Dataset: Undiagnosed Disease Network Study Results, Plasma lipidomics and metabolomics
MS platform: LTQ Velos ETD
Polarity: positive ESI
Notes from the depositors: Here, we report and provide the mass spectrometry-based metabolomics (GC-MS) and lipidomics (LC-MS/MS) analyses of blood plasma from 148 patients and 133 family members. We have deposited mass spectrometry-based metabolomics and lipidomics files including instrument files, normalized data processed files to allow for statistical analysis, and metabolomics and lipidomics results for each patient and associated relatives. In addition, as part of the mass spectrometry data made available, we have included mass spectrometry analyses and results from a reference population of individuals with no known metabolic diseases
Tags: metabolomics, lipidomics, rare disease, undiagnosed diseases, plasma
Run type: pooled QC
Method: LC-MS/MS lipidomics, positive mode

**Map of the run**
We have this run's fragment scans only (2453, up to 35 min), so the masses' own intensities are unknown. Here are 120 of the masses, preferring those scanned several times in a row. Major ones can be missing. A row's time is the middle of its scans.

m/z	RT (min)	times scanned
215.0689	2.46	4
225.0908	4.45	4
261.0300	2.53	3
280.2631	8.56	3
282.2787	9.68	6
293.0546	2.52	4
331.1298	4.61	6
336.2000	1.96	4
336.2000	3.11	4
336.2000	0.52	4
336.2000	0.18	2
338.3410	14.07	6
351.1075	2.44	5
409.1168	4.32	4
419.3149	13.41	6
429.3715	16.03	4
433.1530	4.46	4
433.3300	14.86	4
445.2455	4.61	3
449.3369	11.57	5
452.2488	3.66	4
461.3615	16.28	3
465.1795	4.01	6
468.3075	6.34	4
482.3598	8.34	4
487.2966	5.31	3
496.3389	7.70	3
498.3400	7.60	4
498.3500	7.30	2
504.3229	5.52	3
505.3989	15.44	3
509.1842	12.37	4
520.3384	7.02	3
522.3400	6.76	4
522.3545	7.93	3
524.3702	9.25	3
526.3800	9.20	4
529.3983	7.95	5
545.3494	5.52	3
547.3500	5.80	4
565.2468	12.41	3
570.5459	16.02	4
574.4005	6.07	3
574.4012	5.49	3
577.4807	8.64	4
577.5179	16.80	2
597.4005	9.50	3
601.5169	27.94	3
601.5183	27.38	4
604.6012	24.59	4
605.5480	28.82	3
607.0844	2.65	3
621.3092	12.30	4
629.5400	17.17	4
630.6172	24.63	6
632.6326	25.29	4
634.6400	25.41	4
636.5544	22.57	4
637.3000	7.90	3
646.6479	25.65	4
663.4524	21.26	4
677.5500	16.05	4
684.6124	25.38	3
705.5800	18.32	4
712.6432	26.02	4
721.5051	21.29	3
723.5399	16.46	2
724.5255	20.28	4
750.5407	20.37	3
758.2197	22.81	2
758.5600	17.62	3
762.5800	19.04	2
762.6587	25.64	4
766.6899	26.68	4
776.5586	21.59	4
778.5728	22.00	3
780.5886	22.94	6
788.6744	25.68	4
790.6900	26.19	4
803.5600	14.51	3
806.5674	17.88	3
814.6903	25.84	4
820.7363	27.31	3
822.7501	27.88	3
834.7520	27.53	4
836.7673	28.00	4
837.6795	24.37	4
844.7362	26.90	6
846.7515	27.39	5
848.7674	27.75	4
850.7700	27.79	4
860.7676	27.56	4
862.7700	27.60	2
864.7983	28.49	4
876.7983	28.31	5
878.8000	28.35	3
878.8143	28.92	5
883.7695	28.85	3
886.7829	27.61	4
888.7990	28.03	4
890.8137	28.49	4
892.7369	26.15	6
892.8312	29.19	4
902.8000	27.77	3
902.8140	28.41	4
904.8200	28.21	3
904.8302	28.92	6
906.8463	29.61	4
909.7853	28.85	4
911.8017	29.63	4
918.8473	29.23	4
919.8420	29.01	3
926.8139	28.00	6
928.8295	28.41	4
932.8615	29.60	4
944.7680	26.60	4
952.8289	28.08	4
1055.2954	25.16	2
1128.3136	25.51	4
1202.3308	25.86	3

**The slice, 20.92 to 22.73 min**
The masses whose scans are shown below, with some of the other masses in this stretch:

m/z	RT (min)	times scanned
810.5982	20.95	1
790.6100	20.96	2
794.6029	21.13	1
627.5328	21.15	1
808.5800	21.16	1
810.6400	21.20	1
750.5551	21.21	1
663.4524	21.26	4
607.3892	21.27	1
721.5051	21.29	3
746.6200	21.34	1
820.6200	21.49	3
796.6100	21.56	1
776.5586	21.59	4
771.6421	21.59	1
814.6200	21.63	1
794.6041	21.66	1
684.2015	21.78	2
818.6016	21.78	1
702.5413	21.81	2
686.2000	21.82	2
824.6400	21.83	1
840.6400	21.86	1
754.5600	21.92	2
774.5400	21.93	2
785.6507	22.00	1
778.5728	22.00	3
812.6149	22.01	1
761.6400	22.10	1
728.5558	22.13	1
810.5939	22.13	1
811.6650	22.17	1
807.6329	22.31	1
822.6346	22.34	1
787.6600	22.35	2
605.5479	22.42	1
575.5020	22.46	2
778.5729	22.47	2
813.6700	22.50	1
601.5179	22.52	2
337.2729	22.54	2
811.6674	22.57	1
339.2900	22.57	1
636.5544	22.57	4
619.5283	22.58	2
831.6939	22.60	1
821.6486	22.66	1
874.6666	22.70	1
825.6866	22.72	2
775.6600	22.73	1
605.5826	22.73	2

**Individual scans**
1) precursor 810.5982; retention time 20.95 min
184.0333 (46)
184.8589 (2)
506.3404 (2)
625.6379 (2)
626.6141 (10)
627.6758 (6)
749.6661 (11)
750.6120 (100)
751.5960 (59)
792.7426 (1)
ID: Ion C46H85NO8P+, likely [M+H]+ of C46H84NO8P; structure open. Likely class: Glycerophospholipids. This scan alone may not settle the call.
Peak assignments: 751.5960 = C45H84O6P+

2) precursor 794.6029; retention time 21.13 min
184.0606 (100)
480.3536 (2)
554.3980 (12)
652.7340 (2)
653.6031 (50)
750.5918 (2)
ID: A weak lead: PC O-38:5, C46H84NO7P, [M+H]+. This scan alone may not settle the call.
Peak assignments: 184.0606 = C8H10NO4+; 554.3980 = C31H57NO5P+

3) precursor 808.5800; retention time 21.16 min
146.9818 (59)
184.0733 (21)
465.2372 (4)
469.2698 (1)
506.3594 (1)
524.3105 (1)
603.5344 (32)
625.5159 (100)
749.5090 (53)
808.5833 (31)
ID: Tentative composition C44H84NNaO8P+. Likely class: Glycerophospholipids.
Peak assignments: 146.9818 = C2H5NaO4P+; 749.5090 = C41H75NaO8P+; 808.5833 = C44H84NNaO8P+ (precursor)

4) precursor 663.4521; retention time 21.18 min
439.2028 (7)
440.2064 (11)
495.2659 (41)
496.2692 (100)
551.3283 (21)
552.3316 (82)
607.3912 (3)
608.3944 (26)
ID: [M+H]+ of C42H63O4P, probably Tris(2,4-di-tert-butylphenyl)phosphate, CC(C)(C)c1ccc(OP(=O)(Oc2ccc(C(C)(C)C)cc2C(C)(C)C)Oc2ccc(C(C)(C)C)cc2C(C)(C)C)c(C(C)(C)C)c1.

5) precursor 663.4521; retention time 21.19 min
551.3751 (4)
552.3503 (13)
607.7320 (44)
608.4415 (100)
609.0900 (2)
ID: The ion is C42H64O4P+. This scan alone may not settle the call. Some main peaks are unassigned, so the spectrum may be mixed.

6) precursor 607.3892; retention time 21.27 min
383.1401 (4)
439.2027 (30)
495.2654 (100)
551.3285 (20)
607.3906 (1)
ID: Ion C38H56O4P+, likely [M+H]+ of C38H55O4P; structure open. Likely class: Organic phosphoric acids and derivatives.
Ranked candidates for C38H55O4P [M+H]+: CC(C)(C)c1ccc(OP(=O)(Oc2ccc(C(C)(C)C)cc2C(C)(C)C)Oc2ccc(C(C)(C)C)cc2C(C)(C)C)cc1 (in silico), p=0.16; (2-tert-butylphenyl) bis(2,4-ditert-butylphenyl) phosphate, CC(C)(C)c1ccc(OP(=O)(Oc2ccccc2C(C)(C)C)Oc2ccc(C(C)(C)C)cc2C(C)(C)C)c(C(C)(C)C)c1, p=0.04; something else, p=0.80
Peak assignments: 439.2027 = C26H32O4P+; 495.2654 = C30H40O4P+; 551.3285 = C34H48O4P+; 607.3906 = C38H56O4P+ (precursor)

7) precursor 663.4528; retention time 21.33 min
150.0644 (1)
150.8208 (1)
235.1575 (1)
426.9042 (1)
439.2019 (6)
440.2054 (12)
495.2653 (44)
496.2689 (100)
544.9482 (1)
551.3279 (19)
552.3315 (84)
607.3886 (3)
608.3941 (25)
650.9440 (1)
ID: [M+H]+ of C42H63O4P, probably Tris(2,4-di-tert-butylphenyl)phosphate, CC(C)(C)c1ccc(OP(=O)(Oc2ccc(C(C)(C)C)cc2C(C)(C)C)Oc2ccc(C(C)(C)C)cc2C(C)(C)C)c(C(C)(C)C)c1.

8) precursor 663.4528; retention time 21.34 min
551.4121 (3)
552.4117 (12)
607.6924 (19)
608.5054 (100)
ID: The ion is C42H64O4P+. This scan alone may not settle the call. Some main peaks are unassigned, so the spectrum may be mixed.

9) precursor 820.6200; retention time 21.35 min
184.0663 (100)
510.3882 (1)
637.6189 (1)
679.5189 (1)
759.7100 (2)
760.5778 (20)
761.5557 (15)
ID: Tentative composition C48H87NO7P+.

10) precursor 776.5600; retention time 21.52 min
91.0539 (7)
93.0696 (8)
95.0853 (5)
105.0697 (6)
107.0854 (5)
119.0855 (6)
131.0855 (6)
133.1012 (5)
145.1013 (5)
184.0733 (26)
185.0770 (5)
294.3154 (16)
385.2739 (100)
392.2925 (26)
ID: The ion is C45H79NO7P+. Likely class: Glycerophospholipids.
Peak assignments: 91.0539 = C7H7+; 93.0696 = C7H9+; 95.0853 = C7H11+; 105.0697 = C8H9+; 107.0854 = C8H11+; 119.0855 = C9H11+; 131.0855 = C10H11+; 133.1012 = C10H13+; 145.1013 = C11H13+; 184.0733 = C5H15NO4P+; 294.3154 = C20H40N+; 385.2739 = C25H37O3+

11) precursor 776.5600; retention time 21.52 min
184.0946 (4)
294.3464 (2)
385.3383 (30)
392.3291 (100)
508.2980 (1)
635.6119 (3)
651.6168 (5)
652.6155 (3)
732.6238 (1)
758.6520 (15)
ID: A weak lead: PE 40:5, C45H80NO8P, [M+H-H2O]+. This scan alone may not settle the call.

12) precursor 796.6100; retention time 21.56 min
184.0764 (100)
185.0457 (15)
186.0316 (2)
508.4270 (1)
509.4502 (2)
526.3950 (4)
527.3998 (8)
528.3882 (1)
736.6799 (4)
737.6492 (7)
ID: Tentative composition C46H85NO7P+. What was isolated is the M+2 isotope of that ion.

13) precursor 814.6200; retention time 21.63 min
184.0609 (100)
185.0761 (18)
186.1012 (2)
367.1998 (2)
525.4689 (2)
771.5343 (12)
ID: A weak lead: PC 38:3, C46H86NO8P, [M+H]+. What was isolated is the M+2 isotope of that ion.

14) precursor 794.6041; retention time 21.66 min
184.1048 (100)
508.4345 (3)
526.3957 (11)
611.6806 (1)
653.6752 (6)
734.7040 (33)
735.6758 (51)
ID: Tentative composition C46H85NO7P+. Some main peaks are unassigned, so the spectrum may be mixed.

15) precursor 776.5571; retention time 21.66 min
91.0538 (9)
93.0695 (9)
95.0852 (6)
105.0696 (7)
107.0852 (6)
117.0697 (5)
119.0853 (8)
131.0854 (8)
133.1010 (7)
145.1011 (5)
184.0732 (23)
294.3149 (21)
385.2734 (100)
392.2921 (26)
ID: The ion is C45H79NO7P+. Likely class: Glycerophospholipids.
Peak assignments: 91.0538 = C7H7+; 93.0695 = C7H9+; 95.0852 = C7H11+; 105.0696 = C8H9+; 107.0852 = C8H11+; 117.0697 = C9H9+; 119.0853 = C9H11+; 131.0854 = C10H11+; 133.1010 = C10H13+; 145.1011 = C11H13+; 184.0732 = C5H15NO4P+; 294.3149 = C20H40N+; 385.2734 = C25H37O3+; 392.2921 = C20H43NO4P+

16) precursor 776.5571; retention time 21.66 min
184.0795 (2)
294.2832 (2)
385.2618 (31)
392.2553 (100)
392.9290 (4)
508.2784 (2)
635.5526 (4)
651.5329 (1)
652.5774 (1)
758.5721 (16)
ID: Ion C45H79NO7P+, likely [M+H]+ of C45H78NO7P; structure open. Likely class: Glycerophospholipids. This scan alone may not settle the call.
Peak assignments: 385.2618 = C24H35NO3+•; 392.2553 = C19H39NO5P+; 635.5526 = C40H76O3P+

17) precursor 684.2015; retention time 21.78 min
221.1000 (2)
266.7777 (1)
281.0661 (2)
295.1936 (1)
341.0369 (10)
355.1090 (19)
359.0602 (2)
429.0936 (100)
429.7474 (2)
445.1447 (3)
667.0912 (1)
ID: Likely siloxane background ion. This scan alone may not settle the call.

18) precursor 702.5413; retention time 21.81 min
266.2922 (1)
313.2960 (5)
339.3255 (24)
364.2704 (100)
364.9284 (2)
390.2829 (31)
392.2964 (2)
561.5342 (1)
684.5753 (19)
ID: The ion is C39H77NO7P+. This scan alone may not settle the call.

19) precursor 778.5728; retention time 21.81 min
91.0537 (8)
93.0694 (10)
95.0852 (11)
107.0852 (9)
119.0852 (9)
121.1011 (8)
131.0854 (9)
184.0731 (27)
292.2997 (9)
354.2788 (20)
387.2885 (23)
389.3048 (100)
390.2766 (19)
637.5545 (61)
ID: The ion is C45H81NO7P+. Likely class: Glycerophospholipids.
Peak assignments: 91.0537 = C7H7+; 93.0694 = C7H9+; 95.0852 = C7H11+; 107.0852 = C8H11+; 119.0852 = C9H11+; 121.1011 = C9H13+; 131.0854 = C10H11+; 184.0731 = C5H15NO4P+; 292.2997 = C20H38N+; 354.2788 = C24H36NO+; 387.2885 = C25H39O3+; 389.3048 = C25H41O3+; 637.5545 = C43H73O3+

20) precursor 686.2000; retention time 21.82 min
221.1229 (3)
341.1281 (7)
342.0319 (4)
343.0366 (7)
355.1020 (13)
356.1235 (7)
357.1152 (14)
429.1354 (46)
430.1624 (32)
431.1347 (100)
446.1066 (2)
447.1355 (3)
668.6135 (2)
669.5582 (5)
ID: Likely siloxane background ion. This scan alone may not settle the call.

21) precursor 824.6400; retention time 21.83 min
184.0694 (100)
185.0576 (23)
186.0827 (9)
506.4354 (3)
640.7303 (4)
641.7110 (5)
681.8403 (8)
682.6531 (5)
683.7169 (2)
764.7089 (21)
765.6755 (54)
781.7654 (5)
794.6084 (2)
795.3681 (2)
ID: Tentative composition C48H89NO7P+. What was isolated is the M+2 isotope of that ion.

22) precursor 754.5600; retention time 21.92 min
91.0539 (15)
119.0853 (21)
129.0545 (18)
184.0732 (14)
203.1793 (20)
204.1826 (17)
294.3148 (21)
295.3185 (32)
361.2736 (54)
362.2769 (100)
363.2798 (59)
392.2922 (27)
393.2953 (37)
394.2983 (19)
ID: Fragments with one fitting formula: 129.0545 C6H9O3+, 119.0853 C9H11+, 91.0539 C7H7+.

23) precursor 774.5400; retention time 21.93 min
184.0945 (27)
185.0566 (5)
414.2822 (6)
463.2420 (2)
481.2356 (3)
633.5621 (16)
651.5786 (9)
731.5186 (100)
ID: Tentative composition C45H77NO7P+. This scan alone may not settle the call.

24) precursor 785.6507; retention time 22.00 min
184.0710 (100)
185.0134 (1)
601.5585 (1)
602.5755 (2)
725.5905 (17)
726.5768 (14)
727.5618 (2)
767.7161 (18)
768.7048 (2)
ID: Tentative composition C45H90N2O6P+. Some main peaks are unassigned, so the spectrum may be mixed.

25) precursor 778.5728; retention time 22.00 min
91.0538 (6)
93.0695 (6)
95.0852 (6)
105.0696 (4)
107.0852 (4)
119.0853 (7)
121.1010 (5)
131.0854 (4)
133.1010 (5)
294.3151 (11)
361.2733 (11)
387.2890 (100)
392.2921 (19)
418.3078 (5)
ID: The ion is C45H81NO7P+. Likely class: Glycerophospholipids.
Peak assignments: 91.0538 = C7H7+; 93.0695 = C7H9+; 95.0852 = C7H11+; 105.0696 = C8H9+; 107.0852 = C8H11+; 119.0853 = C9H11+; 121.1010 = C9H13+; 131.0854 = C10H11+; 133.1010 = C10H13+; 294.3151 = C20H40N+; 361.2733 = C23H37O3+; 387.2890 = C25H39O3+; 392.2921 = C20H43NO4P+

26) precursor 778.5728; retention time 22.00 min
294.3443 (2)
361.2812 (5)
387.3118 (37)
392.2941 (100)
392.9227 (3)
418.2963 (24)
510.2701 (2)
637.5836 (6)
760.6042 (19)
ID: Tentative composition C45H81NO7P+. This scan alone may not settle the call.
Peak assignments: 392.2941 = C27H38NO+; 418.2963 = C25H40NO4+

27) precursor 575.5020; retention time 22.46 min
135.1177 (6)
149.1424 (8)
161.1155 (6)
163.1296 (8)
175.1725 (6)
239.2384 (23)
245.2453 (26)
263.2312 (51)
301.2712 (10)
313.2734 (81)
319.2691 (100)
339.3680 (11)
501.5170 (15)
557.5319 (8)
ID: Tentative composition C37H67O4+.

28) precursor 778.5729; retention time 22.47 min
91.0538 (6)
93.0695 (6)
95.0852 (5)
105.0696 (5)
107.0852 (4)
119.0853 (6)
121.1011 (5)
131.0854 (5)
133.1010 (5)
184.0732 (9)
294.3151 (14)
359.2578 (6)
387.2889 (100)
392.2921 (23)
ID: The ion is C45H81NO7P+. Likely class: Glycerophospholipids.
Peak assignments: 91.0538 = C7H7+; 93.0695 = C7H9+; 95.0852 = C7H11+; 105.0696 = C8H9+; 107.0852 = C8H11+; 119.0853 = C9H11+; 121.1011 = C9H13+; 131.0854 = C10H11+; 133.1010 = C10H13+; 184.0732 = C5H15NO4P+; 294.3151 = C20H40N+; 359.2578 = C23H35O3+; 387.2889 = C25H39O3+; 392.2921 = C20H43NO4P+

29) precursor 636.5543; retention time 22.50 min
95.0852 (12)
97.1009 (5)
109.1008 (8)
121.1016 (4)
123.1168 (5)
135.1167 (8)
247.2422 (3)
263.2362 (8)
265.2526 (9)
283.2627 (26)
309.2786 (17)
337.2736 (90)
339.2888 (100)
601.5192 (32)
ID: diacylglycerol; DG 18:1_18:2; C39H70O5; [M+NH4]+.
Peak assignments: 95.0852 = C7H11+; 97.1009 = C7H13+; 109.1008 = C8H13+; 121.1016 = C9H13+; 123.1168 = C9H15+; 135.1167 = C10H15+; 263.2362 = C18H31O+; 265.2526 = C18H33O+; 283.2627 = C18H35O2+; 309.2786 = C20H37O2+; 337.2736 = C21H37O3+; 339.2888 = C21H39O3+; 601.5192 = C39H69O4+

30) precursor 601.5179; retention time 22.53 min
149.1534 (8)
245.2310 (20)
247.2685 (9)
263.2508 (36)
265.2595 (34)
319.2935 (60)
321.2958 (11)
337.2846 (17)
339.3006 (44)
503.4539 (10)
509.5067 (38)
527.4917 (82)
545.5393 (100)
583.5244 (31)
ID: Elutes with scan 29, and the two masses fit one molecule, C39H70O5, as [M+NH4]+ there and [M+H-H2O]+ here. So this ion is probably C39H69O4+.

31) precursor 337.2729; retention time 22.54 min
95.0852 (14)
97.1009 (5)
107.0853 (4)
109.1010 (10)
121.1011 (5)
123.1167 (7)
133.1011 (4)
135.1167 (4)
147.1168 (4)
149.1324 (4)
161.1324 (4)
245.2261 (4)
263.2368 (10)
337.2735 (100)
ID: The ion is C21H37O3+.
Peak assignments: 95.0852 = C7H11+; 97.1009 = C7H13+; 107.0853 = C8H11+; 109.1010 = C8H13+; 121.1011 = C9H13+; 123.1167 = C9H15+; 133.1011 = C10H13+; 135.1167 = C10H15+; 147.1168 = C11H15+; 149.1324 = C11H17+; 161.1324 = C12H17+; 245.2261 = C18H29+; 263.2368 = C18H31O+; 337.2735 = C21H37O3+ (precursor)

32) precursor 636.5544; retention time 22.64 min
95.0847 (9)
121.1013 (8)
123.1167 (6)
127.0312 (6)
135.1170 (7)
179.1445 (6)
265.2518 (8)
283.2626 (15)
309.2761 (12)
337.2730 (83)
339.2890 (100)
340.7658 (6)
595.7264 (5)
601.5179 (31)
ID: The fragments point to diacylglycerol: DG 18:1_18:2, C39H70O5, [M+NH4]+. Double-bond positions are not determined.
Peak assignments: 95.0847 = C7H11+; 121.1013 = C9H13+; 123.1167 = C9H15+; 135.1170 = C10H15+; 265.2518 = C18H33O+; 283.2626 = C18H35O2+; 337.2730 = C21H37O3+; 339.2890 = C21H39O3+; 601.5179 = C39H69O4+

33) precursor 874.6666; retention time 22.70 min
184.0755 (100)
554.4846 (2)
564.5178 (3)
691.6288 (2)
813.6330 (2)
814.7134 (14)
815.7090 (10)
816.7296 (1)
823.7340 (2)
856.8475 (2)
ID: Ion C52H93NO7P+, likely [M+H]+ of C52H92NO7P; structure open. Likely class: Glycerophospholipids.
Peak assignments: 184.0755 = C12H10NO+

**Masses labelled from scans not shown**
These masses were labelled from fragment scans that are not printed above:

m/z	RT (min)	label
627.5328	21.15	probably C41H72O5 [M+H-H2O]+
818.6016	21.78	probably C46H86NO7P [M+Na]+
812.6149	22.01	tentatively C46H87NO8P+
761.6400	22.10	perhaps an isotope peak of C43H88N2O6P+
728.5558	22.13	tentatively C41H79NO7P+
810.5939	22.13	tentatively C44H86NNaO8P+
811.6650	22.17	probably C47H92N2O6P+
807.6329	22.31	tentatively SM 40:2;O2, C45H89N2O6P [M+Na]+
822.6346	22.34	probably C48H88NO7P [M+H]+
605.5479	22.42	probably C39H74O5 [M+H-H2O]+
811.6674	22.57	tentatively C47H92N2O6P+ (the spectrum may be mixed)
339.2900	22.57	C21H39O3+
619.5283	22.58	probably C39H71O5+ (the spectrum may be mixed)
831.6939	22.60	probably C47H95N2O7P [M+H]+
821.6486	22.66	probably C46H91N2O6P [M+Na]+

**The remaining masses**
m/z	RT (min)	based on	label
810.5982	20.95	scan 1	probably C46H84NO8P [M+H]+
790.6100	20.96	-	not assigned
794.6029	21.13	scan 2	tentatively PC O-38:5, C46H84NO7P [M+H]+
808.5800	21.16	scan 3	tentatively C44H84NNaO8P+
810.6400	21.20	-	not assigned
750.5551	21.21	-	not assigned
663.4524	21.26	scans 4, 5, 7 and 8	likely Tris(2,4-di-tert-butylphenyl)phosphate, C42H63O4P [M+H]+, usually a lab contaminant
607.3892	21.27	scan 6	probably C38H55O4P [M+H]+
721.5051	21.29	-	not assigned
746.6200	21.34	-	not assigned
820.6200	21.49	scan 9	tentatively C48H87NO7P+
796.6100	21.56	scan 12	perhaps an isotope peak of C46H85NO7P+
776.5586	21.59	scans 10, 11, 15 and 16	tentatively PE 40:5, C45H80NO8P [M+H-H2O]+
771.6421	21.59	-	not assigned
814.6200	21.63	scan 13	perhaps an isotope peak of C46H87NO8P+
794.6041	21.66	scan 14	tentatively C46H85NO7P+ (the spectrum may be mixed)
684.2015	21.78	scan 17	probably a siloxane background ion
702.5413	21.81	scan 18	probably C39H77NO7P+
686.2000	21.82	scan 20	probably a siloxane background ion
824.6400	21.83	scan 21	perhaps an isotope peak of C48H89NO7P+
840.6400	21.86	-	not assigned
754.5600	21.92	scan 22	not assigned
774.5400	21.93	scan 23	tentatively C45H77NO7P+
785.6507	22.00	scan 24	tentatively C45H90N2O6P+ (the spectrum may be mixed)
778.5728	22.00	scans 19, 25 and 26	C45H81NO7P+
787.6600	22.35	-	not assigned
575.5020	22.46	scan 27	tentatively C37H67O4+
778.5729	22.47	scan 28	C45H81NO7P+
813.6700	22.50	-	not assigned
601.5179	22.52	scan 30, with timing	probably [M+H-H2O]+ of the molecule that gives 636.5544 (DG 18:1_18:2)
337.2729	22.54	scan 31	C21H37O3+
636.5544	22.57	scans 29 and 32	DG 18:1_18:2, C39H70O5 [M+NH4]+
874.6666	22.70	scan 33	probably C52H92NO7P [M+H]+
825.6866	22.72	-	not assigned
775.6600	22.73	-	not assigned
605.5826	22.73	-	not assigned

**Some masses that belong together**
- At 22.57 min, 2 masses probably come from one molecule, DG 18:1_18:2 (C39H70O5): 636.5544 [M+NH4]+ and 601.5179 [M+H-H2O]+.